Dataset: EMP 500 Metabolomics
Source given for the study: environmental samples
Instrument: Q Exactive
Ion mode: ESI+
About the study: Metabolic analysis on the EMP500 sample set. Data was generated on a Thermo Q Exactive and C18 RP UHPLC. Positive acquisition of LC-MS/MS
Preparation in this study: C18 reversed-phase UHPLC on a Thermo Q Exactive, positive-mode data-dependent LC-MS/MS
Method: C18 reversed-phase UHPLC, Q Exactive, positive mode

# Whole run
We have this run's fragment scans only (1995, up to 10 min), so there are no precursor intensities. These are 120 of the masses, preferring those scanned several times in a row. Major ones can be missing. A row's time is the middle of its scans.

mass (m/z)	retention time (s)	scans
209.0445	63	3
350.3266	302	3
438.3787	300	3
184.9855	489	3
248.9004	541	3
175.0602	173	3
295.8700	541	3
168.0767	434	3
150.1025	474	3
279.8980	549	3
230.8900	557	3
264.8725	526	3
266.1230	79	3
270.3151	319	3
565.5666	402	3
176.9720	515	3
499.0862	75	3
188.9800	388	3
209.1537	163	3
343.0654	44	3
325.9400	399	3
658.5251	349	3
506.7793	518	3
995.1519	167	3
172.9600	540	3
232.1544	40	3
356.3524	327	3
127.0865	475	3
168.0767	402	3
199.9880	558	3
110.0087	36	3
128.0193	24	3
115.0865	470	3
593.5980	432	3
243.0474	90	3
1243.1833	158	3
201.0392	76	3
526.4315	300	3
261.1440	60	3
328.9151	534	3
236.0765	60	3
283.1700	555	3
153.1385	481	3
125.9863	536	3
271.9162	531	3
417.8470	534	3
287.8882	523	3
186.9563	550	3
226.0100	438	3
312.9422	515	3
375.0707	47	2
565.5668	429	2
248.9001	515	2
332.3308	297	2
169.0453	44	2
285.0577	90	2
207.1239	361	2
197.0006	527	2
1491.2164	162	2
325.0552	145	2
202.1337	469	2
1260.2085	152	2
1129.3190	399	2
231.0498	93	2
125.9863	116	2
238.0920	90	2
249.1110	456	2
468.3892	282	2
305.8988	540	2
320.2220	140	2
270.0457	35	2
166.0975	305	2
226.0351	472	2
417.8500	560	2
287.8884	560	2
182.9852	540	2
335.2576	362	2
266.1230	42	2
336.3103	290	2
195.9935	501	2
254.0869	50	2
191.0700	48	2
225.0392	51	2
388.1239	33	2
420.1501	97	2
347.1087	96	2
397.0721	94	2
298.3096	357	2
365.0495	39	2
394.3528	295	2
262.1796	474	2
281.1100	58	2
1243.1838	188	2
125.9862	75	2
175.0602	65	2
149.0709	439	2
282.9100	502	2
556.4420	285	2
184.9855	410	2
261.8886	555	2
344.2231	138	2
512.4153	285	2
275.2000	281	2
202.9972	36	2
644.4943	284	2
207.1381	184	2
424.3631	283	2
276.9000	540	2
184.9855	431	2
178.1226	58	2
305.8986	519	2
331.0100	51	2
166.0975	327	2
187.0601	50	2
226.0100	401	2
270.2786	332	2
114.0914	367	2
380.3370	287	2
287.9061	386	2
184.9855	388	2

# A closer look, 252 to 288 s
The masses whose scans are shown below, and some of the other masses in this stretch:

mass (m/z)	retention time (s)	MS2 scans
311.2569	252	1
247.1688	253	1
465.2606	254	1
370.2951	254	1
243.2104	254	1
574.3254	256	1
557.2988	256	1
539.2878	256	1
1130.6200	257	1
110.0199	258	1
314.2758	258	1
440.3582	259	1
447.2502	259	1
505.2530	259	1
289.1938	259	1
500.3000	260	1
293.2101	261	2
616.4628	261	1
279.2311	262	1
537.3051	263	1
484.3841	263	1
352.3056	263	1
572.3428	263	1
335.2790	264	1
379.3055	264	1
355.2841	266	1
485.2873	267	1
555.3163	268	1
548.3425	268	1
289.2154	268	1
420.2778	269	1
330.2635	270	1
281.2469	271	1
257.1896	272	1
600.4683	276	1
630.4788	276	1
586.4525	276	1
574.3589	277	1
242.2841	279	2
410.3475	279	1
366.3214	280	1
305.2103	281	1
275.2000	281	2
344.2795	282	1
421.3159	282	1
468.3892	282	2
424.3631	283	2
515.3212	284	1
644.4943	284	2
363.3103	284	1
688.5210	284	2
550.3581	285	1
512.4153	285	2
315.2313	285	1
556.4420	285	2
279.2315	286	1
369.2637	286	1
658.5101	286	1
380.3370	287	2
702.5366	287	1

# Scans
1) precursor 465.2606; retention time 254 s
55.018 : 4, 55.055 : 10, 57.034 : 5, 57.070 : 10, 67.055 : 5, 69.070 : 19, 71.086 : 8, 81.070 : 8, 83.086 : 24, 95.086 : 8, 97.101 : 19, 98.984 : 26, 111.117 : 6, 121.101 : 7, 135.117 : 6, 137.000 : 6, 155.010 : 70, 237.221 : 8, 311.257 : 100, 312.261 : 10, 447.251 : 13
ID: A weak lead: LPG 16:1, C22H43O9P, [M+H-H2O]+.
Fragment ions: m/z 55.018 C3H3O+; m/z 55.055 C4H7+; m/z 57.034 C3H5O+; m/z 57.070 C4H9+; m/z 67.055 C5H7+; m/z 69.070 C5H9+; m/z 71.086 C5H11+; m/z 81.070 C6H9+; m/z 83.086 C6H11+; m/z 95.086 C7H11+; m/z 97.101 C7H13+; m/z 98.984 H4O4P+; m/z 111.117 C8H15+; m/z 121.101 C9H13+; m/z 135.117 C10H15+; m/z 137.000 C3H6O4P+; m/z 155.010 C3H8O5P+; m/z 237.221 C16H29O+; m/z 311.257 C19H35O3+; m/z 447.251 C22H40O7P+ (H2O lost)

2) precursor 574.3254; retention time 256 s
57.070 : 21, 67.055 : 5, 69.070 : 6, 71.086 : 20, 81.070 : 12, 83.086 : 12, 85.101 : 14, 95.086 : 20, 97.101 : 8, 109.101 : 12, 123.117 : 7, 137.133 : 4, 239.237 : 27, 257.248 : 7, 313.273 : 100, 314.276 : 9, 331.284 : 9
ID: A weak lead: SQMG 16:0, C25H48O11S, [M+NH4]+.
Fragment ions: m/z 57.070 C4H9+; m/z 67.055 C5H7+; m/z 69.070 C5H9+; m/z 71.086 C5H11+; m/z 81.070 C6H9+; m/z 83.086 C6H11+; m/z 85.101 C6H13+; m/z 95.086 C7H11+; m/z 97.101 C7H13+; m/z 109.101 C8H13+; m/z 123.117 C9H15+; m/z 137.133 C10H17+; m/z 239.237 C16H31O+; m/z 257.248 C16H33O2+; m/z 313.273 C19H37O3+; m/z 331.284 C19H39O4+

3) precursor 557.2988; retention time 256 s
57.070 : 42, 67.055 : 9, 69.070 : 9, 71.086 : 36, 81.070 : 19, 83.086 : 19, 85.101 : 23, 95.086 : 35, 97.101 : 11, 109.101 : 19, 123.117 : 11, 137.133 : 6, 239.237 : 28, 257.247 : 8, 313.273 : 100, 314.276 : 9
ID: Elutes with scan 2, and the two masses fit one molecule, C25H48O11S, as [M+NH4]+ there and [M+H]+ here. Probably SQMG 16:0, C25H48O11S, as [M+H]+.
Fragment ions: m/z 57.070 C4H9+; m/z 67.055 C5H7+; m/z 69.070 C5H9+; m/z 71.086 C5H11+; m/z 81.070 C6H9+; m/z 83.086 C6H11+; m/z 85.101 C6H13+; m/z 95.086 C7H11+; m/z 97.101 C7H13+; m/z 109.101 C8H13+; m/z 123.117 C9H15+; m/z 137.133 C10H17+; m/z 239.237 C16H31O+; m/z 257.247 C16H33O2+; m/z 313.273 C19H37O3+

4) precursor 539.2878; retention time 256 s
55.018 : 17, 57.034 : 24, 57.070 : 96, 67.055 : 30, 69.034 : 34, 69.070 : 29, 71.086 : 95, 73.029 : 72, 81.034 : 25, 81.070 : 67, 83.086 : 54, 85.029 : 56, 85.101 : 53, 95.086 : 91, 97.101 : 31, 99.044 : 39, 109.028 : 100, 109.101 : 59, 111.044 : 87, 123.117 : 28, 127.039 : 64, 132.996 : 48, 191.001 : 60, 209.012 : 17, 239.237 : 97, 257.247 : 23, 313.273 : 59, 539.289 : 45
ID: Appears at about the same time as scan 2, and the two masses fit one molecule, C25H48O11S, as [M+NH4]+ there and [M+H-H2O]+ here. So this ion is probably C25H47O10S+.
Fragment ions: m/z 55.018 C3H3O+; m/z 57.034 C3H5O+; m/z 57.070 C4H9+; m/z 67.055 C5H7+; m/z 69.034 C4H5O+; m/z 69.070 C5H9+; m/z 71.086 C5H11+; m/z 73.029 C3H5O2+; m/z 81.034 C5H5O+; m/z 81.070 C6H9+; m/z 83.086 C6H11+; m/z 85.029 C4H5O2+; m/z 85.101 C6H13+; m/z 95.086 C7H11+; m/z 97.101 C7H13+; m/z 99.044 C5H7O2+; m/z 109.028 C6H5O2+; m/z 109.101 C8H13+; m/z 111.044 C6H7O2+; m/z 123.117 C9H15+; m/z 127.039 C6H7O3+; m/z 132.996 C4H5O3S+; m/z 191.001 C6H7O5S+; m/z 209.012 C6H9O6S+; m/z 239.237 C16H31O+; m/z 257.247 C16H33O2+; m/z 313.273 C19H37O3+; m/z 539.289 C25H47O10S+ precursor

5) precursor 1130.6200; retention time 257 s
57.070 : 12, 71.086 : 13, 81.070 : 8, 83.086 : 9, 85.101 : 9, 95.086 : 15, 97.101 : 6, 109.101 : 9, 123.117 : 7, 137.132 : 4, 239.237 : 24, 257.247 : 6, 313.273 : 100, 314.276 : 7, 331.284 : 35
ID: Comes out with scan 3, and the two masses fit one molecule, C25H48O11S, as [M+H]+ there and [2M+NH4]+ here. A weak lead: SQMG 16:0, C25H48O11S, [2M+NH4]+. This ion alone may not settle the call.
Fragment ions: m/z 57.070 C4H9+; m/z 71.086 C5H11+; m/z 81.070 C6H9+; m/z 83.086 C6H11+; m/z 85.101 C6H13+; m/z 95.086 C7H11+; m/z 97.101 C7H13+; m/z 109.101 C8H13+; m/z 123.117 C9H15+; m/z 137.132 C10H17+; m/z 239.237 C16H31O+; m/z 257.247 C16H33O2+; m/z 313.273 C19H37O3+; m/z 331.284 C19H39O4+

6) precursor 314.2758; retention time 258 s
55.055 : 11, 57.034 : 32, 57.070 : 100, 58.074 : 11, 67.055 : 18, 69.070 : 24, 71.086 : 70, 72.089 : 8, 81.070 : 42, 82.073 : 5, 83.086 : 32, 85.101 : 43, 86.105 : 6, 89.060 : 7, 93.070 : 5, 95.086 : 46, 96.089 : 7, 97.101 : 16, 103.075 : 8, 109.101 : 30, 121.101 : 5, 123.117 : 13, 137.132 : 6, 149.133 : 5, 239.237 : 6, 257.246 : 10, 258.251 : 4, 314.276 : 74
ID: Best ion formula, uncertain: C19H37O3+. The selected precursor is its M+1 isotope peak.

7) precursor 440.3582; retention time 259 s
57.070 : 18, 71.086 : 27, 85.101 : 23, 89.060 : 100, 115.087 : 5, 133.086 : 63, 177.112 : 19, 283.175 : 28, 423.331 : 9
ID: [M+NH4]+ of C22H46O7; a weak lead is CCCCCCCCCCOCCOCCOCCOCCOCCOCCO or something close to it. Class: Organooxygen compounds.
Fragment ions: m/z 57.070 C4H9+; m/z 71.086 C5H11+; m/z 85.101 C6H13+; m/z 89.060 C4H9O2+; m/z 133.086 C6H13O3+; m/z 177.112 C8H17O4+; m/z 283.175 C12H27O7+; m/z 423.331 C22H47O7+ (NH3 lost)

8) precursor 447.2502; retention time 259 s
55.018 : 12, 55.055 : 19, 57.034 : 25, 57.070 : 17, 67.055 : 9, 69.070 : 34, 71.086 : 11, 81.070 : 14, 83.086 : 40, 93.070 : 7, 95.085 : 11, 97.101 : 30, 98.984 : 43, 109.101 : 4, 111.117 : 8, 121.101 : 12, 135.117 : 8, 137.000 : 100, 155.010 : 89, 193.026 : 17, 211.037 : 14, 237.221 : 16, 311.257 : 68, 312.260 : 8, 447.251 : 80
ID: Comes out with scan 1, and the two masses fit one molecule, C22H43O9P, as [M+H-H2O]+ there and [M+H-2H2O]+ here. That would make the ion C22H40O7P+.
Fragment ions: m/z 55.018 C3H3O+; m/z 55.055 C4H7+; m/z 57.034 C3H5O+; m/z 57.070 C4H9+; m/z 67.055 C5H7+; m/z 69.070 C5H9+; m/z 71.086 C5H11+; m/z 81.070 C6H9+; m/z 83.086 C6H11+; m/z 93.070 C7H9+; m/z 95.085 C7H11+; m/z 97.101 C7H13+; m/z 98.984 H4O4P+; m/z 109.101 C8H13+; m/z 111.117 C8H15+; m/z 121.101 C9H13+; m/z 135.117 C10H15+; m/z 137.000 C3H6O4P+; m/z 155.010 C3H8O5P+; m/z 193.026 C6H10O5P+; m/z 211.037 C6H12O6P+; m/z 237.221 C16H29O+; m/z 311.257 C19H35O3+; m/z 447.251 C22H40O7P+ precursor

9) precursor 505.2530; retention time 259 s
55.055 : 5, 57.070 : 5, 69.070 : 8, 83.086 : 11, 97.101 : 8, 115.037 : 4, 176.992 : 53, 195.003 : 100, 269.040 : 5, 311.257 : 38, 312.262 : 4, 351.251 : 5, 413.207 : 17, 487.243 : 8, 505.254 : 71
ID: Lipid LPG 16:1 (C22H43O9P, [M+Na]+); chains and positions are not fixed.
Fragment ions: m/z 55.055 C4H7+; m/z 57.070 C4H9+; m/z 69.070 C5H9+; m/z 83.086 C6H11+; m/z 97.101 C7H13+; m/z 115.037 C3H8NaO3+; m/z 176.992 C3H7NaO5P+; m/z 195.003 C3H9NaO6P+; m/z 351.251 C19H36NaO4+; m/z 487.243 C22H41NaO8P+ (H2O lost); m/z 505.254 C22H43NaO9P+ precursor

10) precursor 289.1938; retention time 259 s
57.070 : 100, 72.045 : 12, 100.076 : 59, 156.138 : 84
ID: Best ion formula, uncertain: C20H26Na+. This ion alone may not settle the call. Some main peaks are unassigned, so the spectrum may be mixed.

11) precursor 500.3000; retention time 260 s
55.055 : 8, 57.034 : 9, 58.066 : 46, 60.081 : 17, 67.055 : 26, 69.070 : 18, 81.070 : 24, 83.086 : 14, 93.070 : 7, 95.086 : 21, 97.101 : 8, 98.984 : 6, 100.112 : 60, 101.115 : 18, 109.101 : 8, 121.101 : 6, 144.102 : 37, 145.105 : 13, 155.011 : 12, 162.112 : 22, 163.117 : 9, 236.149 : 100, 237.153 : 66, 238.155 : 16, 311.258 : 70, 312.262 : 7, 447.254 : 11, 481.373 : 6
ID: Comes out with scan 9, and together they fit one molecule, C22H43O9P, as [M+Na]+ there and [M+NH4]+ here. From this scan alone: Candidate ion formulas, none certain: C29H42NO6+, score 0.65. If C29H42NO6+: assigned product ions: 447.254 C29H35O4+, 311.258 C19H35O3+, 236.149 C10H22NO5+, 162.112 C7H16NO3+, 144.102 C7H14NO2+, 121.101 C9H13+, 109.101 C8H13+, 100.112 C6H14N+, 97.101 C7H13+, 95.086 C7H11+, 93.070 C7H9+, 83.086 C6H11+, 81.070 C6H9+, 69.070 C5H9+, 67.055 C5H7+, 60.081 C3H10N+, 58.066 C3H8N+, 57.034 C3H5O+, 55.055 C4H7+.

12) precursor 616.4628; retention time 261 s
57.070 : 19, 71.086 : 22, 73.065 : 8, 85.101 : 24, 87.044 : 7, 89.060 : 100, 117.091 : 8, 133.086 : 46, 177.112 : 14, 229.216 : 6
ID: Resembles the [M+NH4]+ spectrum of Polidocanol (CCCCCCCCCCCCOCCOCCOCCOCCOCCOCCOCCOCCOCCO, m/z 600.4681); the precursor differs by +O. 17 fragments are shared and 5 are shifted. Likely C30H62O11, observed as [M+NH4]+. Probably an extra oxygen (hydroxylated or oxidized form); the site is not known.
Fragment ions: m/z 57.070 C4H9+; m/z 71.086 C5H11+; m/z 73.065 C4H9O+; m/z 85.101 C6H13+; m/z 87.044 C4H7O2+; m/z 89.060 C4H9O2+; m/z 117.091 C6H13O2+; m/z 133.086 C6H13O3+; m/z 177.112 C8H17O4+; m/z 229.216 C14H29O2+

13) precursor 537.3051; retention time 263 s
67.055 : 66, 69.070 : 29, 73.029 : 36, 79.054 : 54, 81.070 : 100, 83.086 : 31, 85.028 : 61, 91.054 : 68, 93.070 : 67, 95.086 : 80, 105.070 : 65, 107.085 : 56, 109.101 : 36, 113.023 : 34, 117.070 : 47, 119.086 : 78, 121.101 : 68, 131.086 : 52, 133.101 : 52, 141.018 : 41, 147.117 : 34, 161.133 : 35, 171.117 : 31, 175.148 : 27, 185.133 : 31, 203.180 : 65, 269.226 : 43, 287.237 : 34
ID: Best ion formula, uncertain: C24H50NaO9S+. This spectrum alone may not be enough to confirm it.
Chance of each structure for C24H50O9S [M+Na]+: 37% CCCCCCCCCCCCCCOCCOCCOCCOCCOCCOS(=O)(=O)O; 63% other
Fragment ions: m/z 67.055 C5H7+; m/z 69.070 C5H9+; m/z 73.029 C3H5O2+; m/z 79.054 C6H7+; m/z 81.070 C6H9+; m/z 83.086 C6H11+; m/z 85.028 C4H5O2+; m/z 91.054 C7H7+; m/z 93.070 C7H9+; m/z 95.086 C7H11+; m/z 105.070 C8H9+; m/z 107.085 C8H11+; m/z 109.101 C8H13+; m/z 113.023 C5H5O3+; m/z 117.070 C9H9+; m/z 119.086 C9H11+; m/z 121.101 C9H13+; m/z 131.086 C10H11+; m/z 133.101 C10H13+; m/z 141.018 C6H5O4+; m/z 147.117 C11H15+; m/z 161.133 C12H17+; m/z 171.117 C13H15+; m/z 175.148 C13H19+; m/z 185.133 C14H17+; m/z 203.180 C15H23+; m/z 269.226 C20H29+; m/z 287.237 C20H31O+

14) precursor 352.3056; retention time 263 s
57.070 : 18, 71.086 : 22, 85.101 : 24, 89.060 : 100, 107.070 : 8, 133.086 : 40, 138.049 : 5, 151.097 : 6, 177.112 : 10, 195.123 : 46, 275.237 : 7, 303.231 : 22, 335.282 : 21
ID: Ion C18H42NO5+, likely [M+NH4]+ of C18H38O5; structure open. Class: Organooxygen compounds.
Chance of each structure for C18H38O5 [M+NH4]+: 37% 2-[2-[2-(2-decoxyethoxy)ethoxy]ethoxy]ethanol, CCCCCCCCCCOCCOCCOCCOCCO; 5% 2-[2-[2-[2-(8-methylnonoxy)ethoxy]ethoxy]ethoxy]ethanol, CC(C)CCCCCCCOCCOCCOCCOCCO; 58% other
Fragment ions: m/z 57.070 C4H9+; m/z 71.086 C5H11+; m/z 85.101 C6H13+; m/z 107.070 C4H11O3+; m/z 151.097 C6H15O4+; m/z 195.123 C8H19O5+

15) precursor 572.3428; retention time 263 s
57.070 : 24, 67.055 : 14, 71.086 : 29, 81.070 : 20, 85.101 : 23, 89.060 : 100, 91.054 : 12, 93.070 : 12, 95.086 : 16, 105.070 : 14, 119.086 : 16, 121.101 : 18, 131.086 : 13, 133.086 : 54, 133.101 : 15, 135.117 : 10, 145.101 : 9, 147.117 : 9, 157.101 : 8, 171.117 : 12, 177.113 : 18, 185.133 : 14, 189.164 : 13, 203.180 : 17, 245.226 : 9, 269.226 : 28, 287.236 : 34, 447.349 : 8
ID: Ion C29H50NO10+, likely [M+NH4]+ of C29H46O10; structure open. This scan alone may not settle the call.
Fragment ions: m/z 57.070 C4H9+; m/z 67.055 C5H7+; m/z 71.086 C5H11+; m/z 81.070 C6H9+; m/z 85.101 C6H13+; m/z 89.060 C4H9O2+; m/z 91.054 C7H7+; m/z 93.070 C7H9+; m/z 95.086 C7H11+; m/z 105.070 C8H9+; m/z 119.086 C9H11+; m/z 121.101 C9H13+; m/z 131.086 C10H11+; m/z 133.086 C6H13O3+; m/z 133.101 C10H13+; m/z 135.117 C10H15+; m/z 145.101 C11H13+; m/z 147.117 C11H15+; m/z 157.101 C12H13+; m/z 171.117 C13H15+; m/z 177.113 C8H17O4+; m/z 185.133 C14H17+; m/z 189.164 C14H21+; m/z 203.180 C15H23+; m/z 245.226 C18H29+; m/z 269.226 C20H29+; m/z 287.236 C20H31O+; m/z 447.349 C28H47O4+

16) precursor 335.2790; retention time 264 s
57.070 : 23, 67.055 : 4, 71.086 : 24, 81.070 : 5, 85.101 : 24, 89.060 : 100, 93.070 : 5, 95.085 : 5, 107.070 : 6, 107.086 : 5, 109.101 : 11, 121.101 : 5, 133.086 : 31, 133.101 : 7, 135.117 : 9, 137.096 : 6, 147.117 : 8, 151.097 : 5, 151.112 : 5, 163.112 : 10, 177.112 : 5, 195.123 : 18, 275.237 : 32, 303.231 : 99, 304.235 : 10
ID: Elutes with scan 14, and the two masses fit one molecule, C18H38O5, as [M+NH4]+ there and [M+H]+ here. The ion is then C18H39O5+.
Chance of each structure for C18H38O5 [M+H]+: 18% 2-[2-[2-(2-decoxyethoxy)ethoxy]ethoxy]ethanol, CCCCCCCCCCOCCOCCOCCOCCO; 82% other
Fragment ions: m/z 57.070 C4H9+; m/z 67.055 C5H7+; m/z 71.086 C5H11+; m/z 81.070 C6H9+; m/z 85.101 C6H13+; m/z 93.070 C7H9+; m/z 95.085 C7H11+; m/z 107.070 C4H11O3+; m/z 107.086 C8H11+; m/z 109.101 C8H13+; m/z 121.101 C9H13+; m/z 133.101 C10H13+; m/z 135.117 C10H15+; m/z 137.096 C9H13O+; m/z 147.117 C11H15+; m/z 151.097 C6H15O4+; m/z 151.112 C10H15O+; m/z 163.112 C11H15O+; m/z 195.123 C8H19O5+

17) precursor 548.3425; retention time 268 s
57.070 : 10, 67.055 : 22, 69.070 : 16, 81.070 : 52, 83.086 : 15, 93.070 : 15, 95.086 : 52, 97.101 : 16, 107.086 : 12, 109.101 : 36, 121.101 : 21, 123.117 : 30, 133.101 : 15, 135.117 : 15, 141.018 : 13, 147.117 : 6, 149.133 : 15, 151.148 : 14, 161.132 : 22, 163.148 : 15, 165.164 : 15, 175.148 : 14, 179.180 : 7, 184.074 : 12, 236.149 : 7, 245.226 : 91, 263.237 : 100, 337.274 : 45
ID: Ion C27H50NO10+, likely [M+NH4]+ of C27H46O10; structure open. Class: Fatty Acyls.
Fragment ions: m/z 57.070 C4H9+; m/z 67.055 C5H7+; m/z 69.070 C5H9+; m/z 81.070 C6H9+; m/z 83.086 C6H11+; m/z 93.070 C7H9+; m/z 95.086 C7H11+; m/z 97.101 C7H13+; m/z 107.086 C8H11+; m/z 109.101 C8H13+; m/z 121.101 C9H13+; m/z 123.117 C9H15+; m/z 133.101 C10H13+; m/z 135.117 C10H15+; m/z 141.018 C6H5O4+; m/z 147.117 C11H15+; m/z 149.133 C11H17+; m/z 151.148 C11H19+; m/z 161.132 C12H17+; m/z 163.148 C12H19+; m/z 165.164 C12H21+; m/z 175.148 C13H19+; m/z 179.180 C13H23+; m/z 236.149 C10H22NO5+; m/z 245.226 C18H29+; m/z 263.237 C18H31O+; m/z 337.274 C21H37O3+

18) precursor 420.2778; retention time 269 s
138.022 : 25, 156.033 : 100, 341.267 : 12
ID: Ion C21H42NO5S+, likely [M+H]+ of C21H41NO5S; structure open. Class: Fatty Acyls.
Chance of each structure for C21H41NO5S [M+H]+: 14% CCCCCCCCC=CCCCCCCCC(=O)NCC(O)CS(=O)(=O)O (in silico); 86% other
Fragment ions: m/z 138.022 C3H8NO3S+; m/z 156.033 C3H10NO4S+; m/z 341.267 C20H37O4+ (CH5NOS lost)

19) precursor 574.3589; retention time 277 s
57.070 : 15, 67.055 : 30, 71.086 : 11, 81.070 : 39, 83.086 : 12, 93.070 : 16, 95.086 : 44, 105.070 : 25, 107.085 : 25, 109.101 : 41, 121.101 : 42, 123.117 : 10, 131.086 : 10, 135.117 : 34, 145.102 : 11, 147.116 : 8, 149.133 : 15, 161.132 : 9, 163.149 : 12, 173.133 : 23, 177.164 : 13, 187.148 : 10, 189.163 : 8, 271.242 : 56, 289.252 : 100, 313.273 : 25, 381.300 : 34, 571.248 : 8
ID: Ion C29H52NO10+, likely [M+NH4]+ of C29H48O10; structure open.
Fragment ions: m/z 57.070 C4H9+; m/z 67.055 C5H7+; m/z 71.086 C5H11+; m/z 81.070 C6H9+; m/z 83.086 C6H11+; m/z 93.070 C7H9+; m/z 95.086 C7H11+; m/z 105.070 C8H9+; m/z 107.085 C8H11+; m/z 109.101 C8H13+; m/z 121.101 C9H13+; m/z 123.117 C9H15+; m/z 131.086 C10H11+; m/z 135.117 C10H15+; m/z 145.102 C11H13+; m/z 147.116 C11H15+; m/z 149.133 C11H17+; m/z 161.132 C12H17+; m/z 163.149 C12H19+; m/z 173.133 C13H17+; m/z 177.164 C13H21+; m/z 187.148 C14H19+; m/z 189.163 C14H21+; m/z 271.242 C20H31+; m/z 289.252 C20H33O+; m/z 313.273 C19H37O3+; m/z 381.300 C23H41O4+

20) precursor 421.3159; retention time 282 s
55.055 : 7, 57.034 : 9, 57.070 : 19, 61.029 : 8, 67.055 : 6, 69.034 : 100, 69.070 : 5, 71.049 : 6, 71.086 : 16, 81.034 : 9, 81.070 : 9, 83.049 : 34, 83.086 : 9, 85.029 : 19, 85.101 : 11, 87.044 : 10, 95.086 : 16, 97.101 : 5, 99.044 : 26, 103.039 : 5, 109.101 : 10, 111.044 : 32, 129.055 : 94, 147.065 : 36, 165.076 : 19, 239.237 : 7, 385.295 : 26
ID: Ion C22H45O7+, likely [M+H]+ of C22H44O7; structure open. Class: Fatty Acyls.
Chance of each structure for C22H44O7 [M+H]+: 19% 2,3,4,5,6-pentahydroxyhexyl hexadecanoate, CCCCCCCCCCCCCCCC(=O)OCC(O)C(O)C(O)C(O)CO; 11% CCCCCCCCCCCCCCCC(=O)OC(C(O)CO)C(O)C(O)CO; 70% other
Fragment ions: m/z 55.055 C4H7+; m/z 57.034 C3H5O+; m/z 57.070 C4H9+; m/z 61.029 C2H5O2+; m/z 67.055 C5H7+; m/z 69.034 C4H5O+; m/z 69.070 C5H9+; m/z 71.049 C4H7O+; m/z 71.086 C5H11+; m/z 81.034 C5H5O+; m/z 81.070 C6H9+; m/z 83.049 C5H7O+; m/z 83.086 C6H11+; m/z 85.029 C4H5O2+; m/z 85.101 C6H13+; m/z 87.044 C4H7O2+; m/z 95.086 C7H11+; m/z 97.101 C7H13+; m/z 99.044 C5H7O2+; m/z 103.039 C4H7O3+; m/z 109.101 C8H13+; m/z 111.044 C6H7O2+; m/z 129.055 C6H9O3+; m/z 147.065 C6H11O4+; m/z 165.076 C6H13O5+; m/z 239.237 C16H31O+; m/z 385.295 C22H41O5+ (2 H2O lost)

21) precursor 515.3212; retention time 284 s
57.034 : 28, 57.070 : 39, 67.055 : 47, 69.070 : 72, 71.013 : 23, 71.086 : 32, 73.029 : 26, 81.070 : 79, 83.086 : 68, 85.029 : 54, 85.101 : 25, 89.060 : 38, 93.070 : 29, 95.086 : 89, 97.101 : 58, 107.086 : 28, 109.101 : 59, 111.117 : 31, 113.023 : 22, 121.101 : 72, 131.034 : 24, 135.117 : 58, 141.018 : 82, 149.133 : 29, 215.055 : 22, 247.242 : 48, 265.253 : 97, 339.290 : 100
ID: Candidate ion formulas, none certain: C27H47O9+, score 0.82. Top candidate: [M+H]+ of C27H46O9. If C27H47O9+: peaks explained: 339.290 C21H39O3+, 265.253 C18H33O+, 247.242 C18H31+, 215.055 C9H11O6+, 149.133 C11H17+, 141.018 C6H5O4+, 135.117 C10H15+, 131.034 C5H7O4+, 121.101 C9H13+, 113.023 C5H5O3+, 111.117 C8H15+, 109.101 C8H13+, 107.086 C8H11+, 97.101 C7H13+, 95.086 C7H11+, 93.070 C7H9+, 89.060 C4H9O2+, 85.101 C6H13+, 85.029 C4H5O2+, 83.086 C6H11+, 81.070 C6H9+, 73.029 C3H5O2+, 71.086 C5H11+, 71.013 C3H3O2+, 69.070 C5H9+, 67.055 C5H7+, 57.070 C4H9+, 57.034 C3H5O+. Losses from the precursor: C6H8O6 to 339.290.

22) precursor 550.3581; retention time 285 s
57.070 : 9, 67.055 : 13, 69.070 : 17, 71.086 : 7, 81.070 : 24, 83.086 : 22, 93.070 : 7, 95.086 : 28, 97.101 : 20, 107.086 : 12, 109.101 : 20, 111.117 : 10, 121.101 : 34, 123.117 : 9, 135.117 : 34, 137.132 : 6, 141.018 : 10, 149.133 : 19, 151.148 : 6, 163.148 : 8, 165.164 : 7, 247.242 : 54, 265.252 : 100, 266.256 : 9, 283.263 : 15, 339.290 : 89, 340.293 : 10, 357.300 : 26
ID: Ion C27H52NO10+, likely [M+NH4]+ of C27H48O10; structure open.
Chance of each structure for C27H48O10 [M+NH4]+: 6% CCCCCCCCC=CCCCCCCCC(=O)OCC(O)COC1OC(C(=O)O)C(O)C(O)C1O (in silico); 6% CCCCCCCCC=CCCCCCCCC(=O)OCC(CO)OC1OC(C(=O)O)C(O)C(O)C1O (in silico); 88% other
Fragment ions: m/z 57.070 C4H9+; m/z 67.055 C5H7+; m/z 69.070 C5H9+; m/z 71.086 C5H11+; m/z 81.070 C6H9+; m/z 83.086 C6H11+; m/z 93.070 C7H9+; m/z 95.086 C7H11+; m/z 97.101 C7H13+; m/z 107.086 C8H11+; m/z 109.101 C8H13+; m/z 111.117 C8H15+; m/z 121.101 C9H13+; m/z 123.117 C9H15+; m/z 135.117 C10H15+; m/z 137.132 C10H17+; m/z 141.018 C6H5O4+; m/z 149.133 C11H17+; m/z 151.148 C11H19+; m/z 163.148 C12H19+; m/z 165.164 C12H21+; m/z 247.242 C18H31+; m/z 265.252 C18H33O+; m/z 283.263 C18H35O2+; m/z 339.290 C21H39O3+; m/z 357.300 C21H41O4+

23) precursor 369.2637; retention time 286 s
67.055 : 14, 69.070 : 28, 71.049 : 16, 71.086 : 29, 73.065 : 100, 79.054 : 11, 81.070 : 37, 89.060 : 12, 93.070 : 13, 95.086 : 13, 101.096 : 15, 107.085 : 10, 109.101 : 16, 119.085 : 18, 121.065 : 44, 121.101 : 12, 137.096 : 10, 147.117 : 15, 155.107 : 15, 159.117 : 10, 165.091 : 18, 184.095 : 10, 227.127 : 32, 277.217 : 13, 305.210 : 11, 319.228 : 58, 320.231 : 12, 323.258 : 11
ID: Composition C21H37O5+; not identified further.
Fragment ions: m/z 67.055 C5H7+; m/z 69.070 C5H9+; m/z 71.049 C4H7O+; m/z 71.086 C5H11+; m/z 73.065 C4H9O+; m/z 79.054 C6H7+; m/z 81.070 C6H9+; m/z 93.070 C7H9+; m/z 95.086 C7H11+; m/z 101.096 C6H13O+; m/z 107.085 C8H11+; m/z 109.101 C8H13+; m/z 119.085 C9H11+; m/z 121.065 C8H9O+; m/z 121.101 C9H13+; m/z 137.096 C9H13O+; m/z 147.117 C11H15+; m/z 155.107 C9H15O2+; m/z 159.117 C12H15+; m/z 165.091 C10H13O2+; m/z 227.127 C12H19O4+; m/z 277.217 C18H29O2+ (C3H8O3 lost); m/z 305.210 C19H29O3+; m/z 319.228 C20H31O3+; m/z 323.258 C20H35O3+ (CH2O2 lost)

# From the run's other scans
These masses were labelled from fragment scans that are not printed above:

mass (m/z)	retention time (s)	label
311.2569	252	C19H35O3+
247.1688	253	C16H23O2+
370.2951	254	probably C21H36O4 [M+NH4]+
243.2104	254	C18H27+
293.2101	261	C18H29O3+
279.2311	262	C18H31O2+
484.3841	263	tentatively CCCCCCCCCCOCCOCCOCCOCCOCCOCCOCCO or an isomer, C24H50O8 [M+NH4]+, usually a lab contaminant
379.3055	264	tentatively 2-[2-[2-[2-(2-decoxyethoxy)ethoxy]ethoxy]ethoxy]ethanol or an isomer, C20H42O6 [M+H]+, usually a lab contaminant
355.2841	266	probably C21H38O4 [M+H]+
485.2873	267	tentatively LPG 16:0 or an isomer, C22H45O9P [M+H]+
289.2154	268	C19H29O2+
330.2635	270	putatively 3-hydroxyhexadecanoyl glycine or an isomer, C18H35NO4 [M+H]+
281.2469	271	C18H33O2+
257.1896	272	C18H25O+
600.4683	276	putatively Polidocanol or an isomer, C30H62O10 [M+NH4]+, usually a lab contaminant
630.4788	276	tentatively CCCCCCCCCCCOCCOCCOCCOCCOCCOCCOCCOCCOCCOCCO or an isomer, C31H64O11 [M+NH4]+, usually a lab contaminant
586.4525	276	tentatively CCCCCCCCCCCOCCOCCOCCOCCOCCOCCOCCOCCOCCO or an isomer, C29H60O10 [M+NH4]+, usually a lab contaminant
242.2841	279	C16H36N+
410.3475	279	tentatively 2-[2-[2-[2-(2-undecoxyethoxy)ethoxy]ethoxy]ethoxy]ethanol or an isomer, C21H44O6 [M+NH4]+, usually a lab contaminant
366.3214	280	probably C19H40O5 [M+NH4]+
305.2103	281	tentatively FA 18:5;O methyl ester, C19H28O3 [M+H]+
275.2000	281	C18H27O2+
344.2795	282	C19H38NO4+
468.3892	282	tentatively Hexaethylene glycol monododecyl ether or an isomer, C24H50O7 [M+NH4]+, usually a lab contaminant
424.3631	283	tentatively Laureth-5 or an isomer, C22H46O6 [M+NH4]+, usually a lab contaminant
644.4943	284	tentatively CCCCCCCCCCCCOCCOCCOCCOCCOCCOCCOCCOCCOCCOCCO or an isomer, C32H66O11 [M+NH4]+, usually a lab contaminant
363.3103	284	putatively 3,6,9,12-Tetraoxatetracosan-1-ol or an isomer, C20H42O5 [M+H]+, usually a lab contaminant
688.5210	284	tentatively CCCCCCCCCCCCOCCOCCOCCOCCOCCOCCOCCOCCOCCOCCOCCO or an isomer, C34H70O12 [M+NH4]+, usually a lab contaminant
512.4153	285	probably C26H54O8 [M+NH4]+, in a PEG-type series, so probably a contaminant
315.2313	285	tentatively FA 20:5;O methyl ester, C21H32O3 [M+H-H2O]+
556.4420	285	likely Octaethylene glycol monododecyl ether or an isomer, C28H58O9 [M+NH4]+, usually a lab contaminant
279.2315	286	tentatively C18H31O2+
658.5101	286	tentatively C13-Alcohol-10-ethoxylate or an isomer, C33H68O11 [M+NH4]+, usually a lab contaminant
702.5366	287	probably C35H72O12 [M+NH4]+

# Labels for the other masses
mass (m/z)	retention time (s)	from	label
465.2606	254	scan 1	tentatively LPG 16:1, C22H43O9P [M+H-H2O]+
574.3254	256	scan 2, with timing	probably [M+NH4]+ of the molecule that gives 557.2988 (likely SQMG 16:0)
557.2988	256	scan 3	likely SQMG 16:0, C25H48O11S [M+H]+
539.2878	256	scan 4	probably C25H47O10S+
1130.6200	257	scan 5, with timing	probably [2M+NH4]+ of the molecule that gives 557.2988 (likely SQMG 16:0)
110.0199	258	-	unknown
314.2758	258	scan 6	perhaps an isotope peak of C19H37O3+
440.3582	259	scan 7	tentatively CCCCCCCCCCOCCOCCOCCOCCOCCOCCO or an isomer, C22H46O7 [M+NH4]+, usually a lab contaminant
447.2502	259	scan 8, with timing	probably [M+H-2H2O]+ of the molecule that gives 465.2606 (tentatively LPG 16:1)
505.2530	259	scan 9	LPG 16:1, C22H43O9P [M+Na]+
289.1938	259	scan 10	tentatively C20H26Na+ (the spectrum may be mixed)
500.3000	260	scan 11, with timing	probably [M+NH4]+ of the molecule that gives 505.2530 (LPG 16:1)
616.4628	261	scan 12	probably C30H62O11 [M+NH4]+
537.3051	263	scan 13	tentatively C24H50NaO9S+
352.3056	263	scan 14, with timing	probably [M+NH4]+ of the molecule that gives 335.2790 (C18H38O5)
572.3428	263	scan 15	probably C29H46O10 [M+NH4]+
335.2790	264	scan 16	probably C18H38O5 [M+H]+
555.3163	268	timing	probably [M+H]+ of the molecule that gives 572.3428 (C29H46O10)
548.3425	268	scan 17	probably C27H46O10 [M+NH4]+
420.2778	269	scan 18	probably C21H41NO5S [M+H]+
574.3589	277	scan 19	probably C29H48O10 [M+NH4]+
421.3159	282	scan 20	probably C22H44O7 [M+H]+
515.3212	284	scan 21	unknown
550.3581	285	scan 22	probably C27H48O10 [M+NH4]+
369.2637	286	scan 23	C21H37O5+
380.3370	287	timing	probably [M+NH4]+ of the molecule that gives 363.3103 (putatively 3,6,9,12-Tetraoxatetracosan-1-ol or an isomer), usually a lab contaminant

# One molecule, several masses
- At 254 s, 2 masses probably come from one molecule, tentatively LPG 16:1 (C22H43O9P): 465.2606 [M+H-H2O]+ and 447.2502 [M+H-2H2O]+.
- At 256 s, 3 masses probably come from one molecule, likely SQMG 16:0 (C25H48O11S): 557.2988 [M+H]+, 574.3254 [M+NH4]+ and 1130.6200 [2M+NH4]+.
- At 259 s, 2 masses probably come from one molecule, LPG 16:1 (C22H43O9P): 505.2530 [M+Na]+ and 500.3000 [M+NH4]+.
- At 263 s, 2 masses probably come from one molecule, C29H46O10: 572.3428 [M+NH4]+ and 555.3163 [M+H]+.
- At 264 s, 2 masses probably come from one molecule, C18H38O5: 335.2790 [M+H]+ and 352.3056 [M+NH4]+.
- At 284 s, 2 masses probably come from one molecule, putatively 3,6,9,12-Tetraoxatetracosan-1-ol or an isomer (C20H42O5), usually a lab contaminant: 363.3103 [M+H]+ and 380.3370 [M+NH4]+.